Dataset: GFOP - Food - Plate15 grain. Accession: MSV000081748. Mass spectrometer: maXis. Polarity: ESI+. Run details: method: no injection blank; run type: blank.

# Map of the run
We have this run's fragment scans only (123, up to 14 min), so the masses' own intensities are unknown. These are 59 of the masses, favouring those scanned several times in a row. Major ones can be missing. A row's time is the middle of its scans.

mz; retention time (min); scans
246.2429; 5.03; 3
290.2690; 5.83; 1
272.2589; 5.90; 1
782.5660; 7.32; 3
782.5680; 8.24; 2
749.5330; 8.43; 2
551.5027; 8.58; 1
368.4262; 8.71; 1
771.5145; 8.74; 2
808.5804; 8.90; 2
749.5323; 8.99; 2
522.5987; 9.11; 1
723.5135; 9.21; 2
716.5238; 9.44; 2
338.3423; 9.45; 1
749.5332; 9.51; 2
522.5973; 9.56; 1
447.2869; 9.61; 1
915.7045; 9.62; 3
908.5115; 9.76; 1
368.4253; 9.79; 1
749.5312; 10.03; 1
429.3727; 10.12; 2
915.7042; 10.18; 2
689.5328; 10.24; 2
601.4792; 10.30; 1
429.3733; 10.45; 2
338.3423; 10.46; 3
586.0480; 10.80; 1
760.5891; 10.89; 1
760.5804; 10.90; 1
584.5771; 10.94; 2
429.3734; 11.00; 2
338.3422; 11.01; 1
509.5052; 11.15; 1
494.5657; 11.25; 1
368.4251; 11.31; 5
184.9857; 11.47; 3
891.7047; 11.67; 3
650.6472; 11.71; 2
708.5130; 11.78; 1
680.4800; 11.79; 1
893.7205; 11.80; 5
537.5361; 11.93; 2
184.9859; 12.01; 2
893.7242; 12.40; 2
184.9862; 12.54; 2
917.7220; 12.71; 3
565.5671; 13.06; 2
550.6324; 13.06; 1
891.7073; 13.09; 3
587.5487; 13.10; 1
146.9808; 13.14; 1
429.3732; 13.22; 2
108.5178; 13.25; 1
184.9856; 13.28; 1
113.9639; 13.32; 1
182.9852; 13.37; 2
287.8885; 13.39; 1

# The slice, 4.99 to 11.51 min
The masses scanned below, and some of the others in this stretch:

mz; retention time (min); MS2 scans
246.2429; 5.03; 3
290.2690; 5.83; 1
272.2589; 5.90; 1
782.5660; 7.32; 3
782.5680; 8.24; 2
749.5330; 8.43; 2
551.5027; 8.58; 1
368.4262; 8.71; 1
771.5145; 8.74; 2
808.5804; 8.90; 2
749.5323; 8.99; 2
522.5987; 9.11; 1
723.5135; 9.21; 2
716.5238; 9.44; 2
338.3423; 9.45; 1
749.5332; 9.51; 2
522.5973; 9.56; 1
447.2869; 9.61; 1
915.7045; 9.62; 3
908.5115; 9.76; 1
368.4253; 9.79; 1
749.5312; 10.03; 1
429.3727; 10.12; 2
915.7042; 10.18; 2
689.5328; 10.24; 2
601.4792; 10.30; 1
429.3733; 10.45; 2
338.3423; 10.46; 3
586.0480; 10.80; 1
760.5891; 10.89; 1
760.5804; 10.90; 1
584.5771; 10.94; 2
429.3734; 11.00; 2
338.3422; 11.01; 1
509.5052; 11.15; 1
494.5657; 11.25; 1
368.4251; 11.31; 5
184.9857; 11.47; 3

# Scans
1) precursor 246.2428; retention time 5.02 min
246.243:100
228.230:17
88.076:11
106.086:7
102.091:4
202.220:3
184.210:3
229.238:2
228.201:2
Ion formula C14H32NO2+; adduct and structure open. This scan alone may not settle the call.

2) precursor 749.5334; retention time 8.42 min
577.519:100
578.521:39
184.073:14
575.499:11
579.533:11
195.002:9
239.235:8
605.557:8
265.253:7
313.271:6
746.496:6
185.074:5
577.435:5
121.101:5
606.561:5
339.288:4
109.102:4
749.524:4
Ion C40H78O10P+, likely [M+H]+ of C40H77O10P; structure open. Class: Glycerophospholipids.
Peak assignments: m/z 109.102 C8H13+; m/z 121.101 C9H13+; m/z 265.253 C18H33O+; m/z 339.288 C21H39O3+; m/z 577.519 C37H69O4+; m/z 579.533 C37H71O4+; m/z 749.524 C40H78O10P+ precursor

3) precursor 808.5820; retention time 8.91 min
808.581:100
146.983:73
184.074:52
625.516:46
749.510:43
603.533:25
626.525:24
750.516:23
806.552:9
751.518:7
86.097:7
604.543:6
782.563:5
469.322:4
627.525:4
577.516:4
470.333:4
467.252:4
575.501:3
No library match. Formula: undetermined. Mass differences fit C3H9N to 749.510. Low-mass fragments fit 86.097 C5H12N+.

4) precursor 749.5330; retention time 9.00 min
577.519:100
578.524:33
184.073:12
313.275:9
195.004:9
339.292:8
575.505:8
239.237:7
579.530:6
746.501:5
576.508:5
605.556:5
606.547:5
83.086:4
Ion C40H78O10P+, likely [M+H]+ of C40H77O10P; structure open. Class: Glycerophospholipids.
Peak assignments: m/z 83.086 C6H11+; m/z 239.237 C16H31O+; m/z 313.275 C19H37O3+; m/z 575.505 C37H67O4+; m/z 577.519 C37H69O4+

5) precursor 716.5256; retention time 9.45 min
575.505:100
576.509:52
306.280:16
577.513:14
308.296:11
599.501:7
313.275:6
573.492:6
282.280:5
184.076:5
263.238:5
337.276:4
Fragments are those of a phosphatidylethanolamine. Mass fits PE 34:2, C39H74NO8P, as [M+H]+.
Peak assignments: m/z 263.238 C18H31O+; m/z 282.280 C18H36NO+; m/z 306.280 C20H36NO+; m/z 308.296 C20H38NO+; m/z 313.275 C19H37O3+; m/z 575.505 C37H67O4+; m/z 576.509 C33H71NO4P+

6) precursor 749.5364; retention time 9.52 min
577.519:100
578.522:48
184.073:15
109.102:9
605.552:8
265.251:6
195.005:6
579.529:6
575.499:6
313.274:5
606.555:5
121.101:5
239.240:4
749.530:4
Ion C40H78O10P+, likely [M+H]+ of C40H77O10P; structure open. Class: Glycerophospholipids.
Peak assignments: m/z 109.102 C8H13+; m/z 121.101 C9H13+; m/z 195.005 C5H8O6P+; m/z 313.274 C19H37O3+; m/z 577.519 C37H69O4+; m/z 605.552 C39H73O4+; m/z 749.530 C40H78O10P+ precursor

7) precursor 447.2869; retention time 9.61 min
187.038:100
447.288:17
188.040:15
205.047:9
Ion C28H40NaO3+, likely [M+Na]+ of C28H40O3; structure open.
Peak assignments: m/z 187.038 C9H8NaO3+; m/z 447.288 C28H40NaO3+ precursor

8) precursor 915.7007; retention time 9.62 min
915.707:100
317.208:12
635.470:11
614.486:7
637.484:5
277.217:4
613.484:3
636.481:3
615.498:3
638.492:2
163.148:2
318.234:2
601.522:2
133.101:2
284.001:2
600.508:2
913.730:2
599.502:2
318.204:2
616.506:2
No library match. Formula: undetermined. Low-mass fragments fit 163.148 C12H19+, 133.101 C10H13+.

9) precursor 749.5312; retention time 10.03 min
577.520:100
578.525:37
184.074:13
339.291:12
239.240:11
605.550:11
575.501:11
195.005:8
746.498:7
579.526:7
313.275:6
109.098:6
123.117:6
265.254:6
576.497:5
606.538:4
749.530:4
Ion C40H78O10P+, likely [M+H]+ of C40H77O10P; structure open.
Peak assignments: m/z 123.117 C9H15+; m/z 195.005 C5H8O6P+; m/z 265.254 C18H33O+; m/z 313.275 C19H37O3+; m/z 575.501 C37H67O4+; m/z 577.520 C37H69O4+; m/z 605.550 C39H73O4+; m/z 749.530 C40H78O10P+ precursor

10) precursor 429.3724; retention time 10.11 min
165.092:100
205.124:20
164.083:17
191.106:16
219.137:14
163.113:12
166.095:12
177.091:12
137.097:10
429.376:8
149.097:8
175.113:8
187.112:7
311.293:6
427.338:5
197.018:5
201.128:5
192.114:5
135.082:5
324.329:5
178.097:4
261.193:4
Ion C29H49O2+, likely [M+H]+ of C29H48O2; structure open. Class: Prenol lipids.
Peak assignments: m/z 137.097 C9H13O+; m/z 149.097 C10H13O+; m/z 164.083 C10H12O2+•; m/z 165.092 C10H13O2+; m/z 177.091 C11H13O2+; m/z 187.112 C13H15O+; m/z 191.106 C12H15O2+; m/z 201.128 C14H17O+; m/z 219.137 C14H19O2+; m/z 311.293 C20H39O2+; m/z 429.376 C29H49O2+ precursor

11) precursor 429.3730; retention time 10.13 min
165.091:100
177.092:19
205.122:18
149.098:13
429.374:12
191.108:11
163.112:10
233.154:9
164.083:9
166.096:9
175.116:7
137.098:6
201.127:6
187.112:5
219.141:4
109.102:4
Ion formula C29H49O2+; adduct and structure open. This scan alone may not settle the call.
Peak assignments: m/z 163.112 C11H15O+; m/z 165.091 C10H13O2+; m/z 187.112 C13H15O+; m/z 201.127 C14H17O+; m/z 205.122 C13H17O2+; m/z 233.154 C15H21O2+; m/z 429.374 C29H49O2+ precursor

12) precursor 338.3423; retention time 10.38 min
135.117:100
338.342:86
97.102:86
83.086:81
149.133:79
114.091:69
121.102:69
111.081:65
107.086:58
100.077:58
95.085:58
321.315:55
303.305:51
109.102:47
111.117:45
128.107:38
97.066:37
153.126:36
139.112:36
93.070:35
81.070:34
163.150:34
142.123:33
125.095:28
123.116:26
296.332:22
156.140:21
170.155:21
Ion C22H44NO+, likely [M+H]+ of C22H43NO; structure open. Class: Fatty Acyls.
Peak assignments: m/z 81.070 C6H9+; m/z 83.086 C6H11+; m/z 93.070 C7H9+; m/z 95.085 C7H11+; m/z 97.066 C6H9O+; m/z 97.102 C7H13+; m/z 100.077 C5H10NO+; m/z 107.086 C8H11+; m/z 109.102 C8H13+; m/z 111.081 C7H11O+; m/z 111.117 C8H15+; m/z 114.091 C6H12NO+; m/z 121.102 C9H13+; m/z 123.116 C9H15+; m/z 125.095 C8H13O+; m/z 128.107 C7H14NO+; m/z 135.117 C10H15+; m/z 139.112 C9H15O+; m/z 142.123 C8H16NO+; m/z 149.133 C11H17+; m/z 153.126 C10H17O+; m/z 170.155 C10H20NO+; m/z 296.332 C20H42N+ (loss of C2H2O); m/z 303.305 C22H39+ (loss of H2O + NH3); m/z 321.315 C22H41O+ (loss of NH3); m/z 338.342 C22H44NO+ precursor

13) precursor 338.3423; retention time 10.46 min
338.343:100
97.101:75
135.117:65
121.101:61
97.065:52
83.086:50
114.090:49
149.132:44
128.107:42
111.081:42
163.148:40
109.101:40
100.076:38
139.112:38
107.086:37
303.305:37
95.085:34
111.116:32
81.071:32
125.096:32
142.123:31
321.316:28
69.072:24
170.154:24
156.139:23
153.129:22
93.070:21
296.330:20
Ion C22H44NO+, likely [M+H]+ of C22H43NO; structure open. Class: Fatty Acyls.
Peak assignments: m/z 81.071 C6H9+; m/z 83.086 C6H11+; m/z 93.070 C7H9+; m/z 95.085 C7H11+; m/z 97.065 C6H9O+; m/z 97.101 C7H13+; m/z 100.076 C5H10NO+; m/z 107.086 C8H11+; m/z 109.101 C8H13+; m/z 111.081 C7H11O+; m/z 111.116 C8H15+; m/z 114.090 C6H12NO+; m/z 121.101 C9H13+; m/z 125.096 C8H13O+; m/z 128.107 C7H14NO+; m/z 135.117 C10H15+; m/z 139.112 C9H15O+; m/z 142.123 C8H16NO+; m/z 149.132 C11H17+; m/z 163.148 C12H19+; m/z 170.154 C10H20NO+; m/z 296.330 C20H42N+ (loss of C2H2O); m/z 303.305 C22H39+ (loss of H2O + NH3); m/z 321.316 C22H41O+ (loss of NH3); m/z 338.343 C22H44NO+ precursor

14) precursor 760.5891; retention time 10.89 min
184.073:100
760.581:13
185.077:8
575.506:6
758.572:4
Lipid: PC 34:1 (C42H82NO8P, [M+H]+). Only the total of carbons and double bonds is known.
Peak assignments: m/z 184.073 C5H15NO4P+; m/z 760.581 C42H83NO8P+ precursor

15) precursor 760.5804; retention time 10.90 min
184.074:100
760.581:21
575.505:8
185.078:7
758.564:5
Ion C42H83NO8P+, likely [M+H]+ of C42H82NO8P; structure open. Class: Glycerophospholipids.
Peak assignments: m/z 184.074 C5H15NO4P+; m/z 575.505 C37H67O4+; m/z 760.581 C42H83NO8P+ precursor

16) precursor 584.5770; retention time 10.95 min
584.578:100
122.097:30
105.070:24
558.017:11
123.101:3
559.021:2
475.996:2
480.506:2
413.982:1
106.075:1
Ion C40H74NO+, likely [M+H]+ of C40H73NO; structure open. Class: Fatty Acyls.
Peak assignments: m/z 105.070 C8H9+; m/z 122.097 C8H12N+; m/z 584.578 C40H74NO+ precursor
Chance of each structure for C40H73NO [M+H]+: CCCCCCCCCCCCCCCCCCCCCCCCCCCCCCCC(=O)NCCc1ccccc1 (in silico) 19%; other 81%

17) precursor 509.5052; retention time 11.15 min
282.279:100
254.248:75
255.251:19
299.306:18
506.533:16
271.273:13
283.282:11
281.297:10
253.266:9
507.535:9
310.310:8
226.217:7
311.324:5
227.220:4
Ion C32H65N2O2+, likely [M+H]+ of C32H64N2O2; structure open. Class: Fatty Acyls.
Peak assignments: m/z 226.217 C14H28NO+; m/z 254.248 C16H32NO+; m/z 271.273 C16H35N2O+; m/z 282.279 C18H36NO+; m/z 299.306 C18H39N2O+; m/z 310.310 C20H40NO+
Chance of each structure for C32H64N2O2 [M+H]+: N-[2-(tetradecanoylamino)ethyl]hexadecanamide, CCCCCCCCCCCCCCCC(=O)NCCNC(=O)CCCCCCCCCCCCC 50%; other 50%

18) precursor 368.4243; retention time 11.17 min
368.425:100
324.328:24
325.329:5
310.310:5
Ion formula probably C25H54N+.

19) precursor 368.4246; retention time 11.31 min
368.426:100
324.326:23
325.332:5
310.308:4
Ion formula probably C25H54N+.

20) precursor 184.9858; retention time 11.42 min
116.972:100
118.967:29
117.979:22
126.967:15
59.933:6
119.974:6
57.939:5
Reads as inorganic or metal-containing ion.

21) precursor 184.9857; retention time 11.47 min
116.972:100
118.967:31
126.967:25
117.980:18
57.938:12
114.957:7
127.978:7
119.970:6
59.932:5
Reads as inorganic or metal-containing ion.

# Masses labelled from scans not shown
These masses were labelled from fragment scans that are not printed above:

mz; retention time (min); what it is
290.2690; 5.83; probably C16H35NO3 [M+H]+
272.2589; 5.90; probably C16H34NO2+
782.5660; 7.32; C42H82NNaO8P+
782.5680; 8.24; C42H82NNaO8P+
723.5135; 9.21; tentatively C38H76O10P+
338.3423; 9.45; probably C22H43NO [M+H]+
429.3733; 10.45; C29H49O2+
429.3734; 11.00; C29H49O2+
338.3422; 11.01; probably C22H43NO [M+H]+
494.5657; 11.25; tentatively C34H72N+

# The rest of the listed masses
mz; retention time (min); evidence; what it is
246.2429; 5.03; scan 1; probably C14H32NO2+
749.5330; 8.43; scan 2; probably C40H77O10P [M+H]+
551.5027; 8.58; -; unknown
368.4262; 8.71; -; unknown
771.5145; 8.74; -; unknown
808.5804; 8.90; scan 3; unknown
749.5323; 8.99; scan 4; probably C40H77O10P [M+H]+
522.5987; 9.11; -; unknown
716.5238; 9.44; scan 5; PE 34:2, C39H74NO8P [M+H]+
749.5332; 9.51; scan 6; probably C40H77O10P [M+H]+
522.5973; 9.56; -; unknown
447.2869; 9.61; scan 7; probably C28H40O3 [M+Na]+
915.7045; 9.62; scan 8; unknown
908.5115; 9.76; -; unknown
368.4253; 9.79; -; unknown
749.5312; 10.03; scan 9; probably C40H77O10P [M+H]+
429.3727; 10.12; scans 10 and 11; probably C29H48O2 [M+H]+
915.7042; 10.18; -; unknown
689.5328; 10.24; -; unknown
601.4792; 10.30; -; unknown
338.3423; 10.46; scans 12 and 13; probably C22H43NO [M+H]+
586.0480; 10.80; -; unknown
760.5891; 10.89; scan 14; PC 34:1, C42H82NO8P [M+H]+
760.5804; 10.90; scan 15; probably C42H82NO8P [M+H]+
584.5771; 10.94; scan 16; probably C40H73NO [M+H]+
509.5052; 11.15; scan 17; probably C32H64N2O2 [M+H]+
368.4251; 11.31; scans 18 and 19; tentatively C25H54N+
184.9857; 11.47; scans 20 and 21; probably an inorganic or metal-containing ion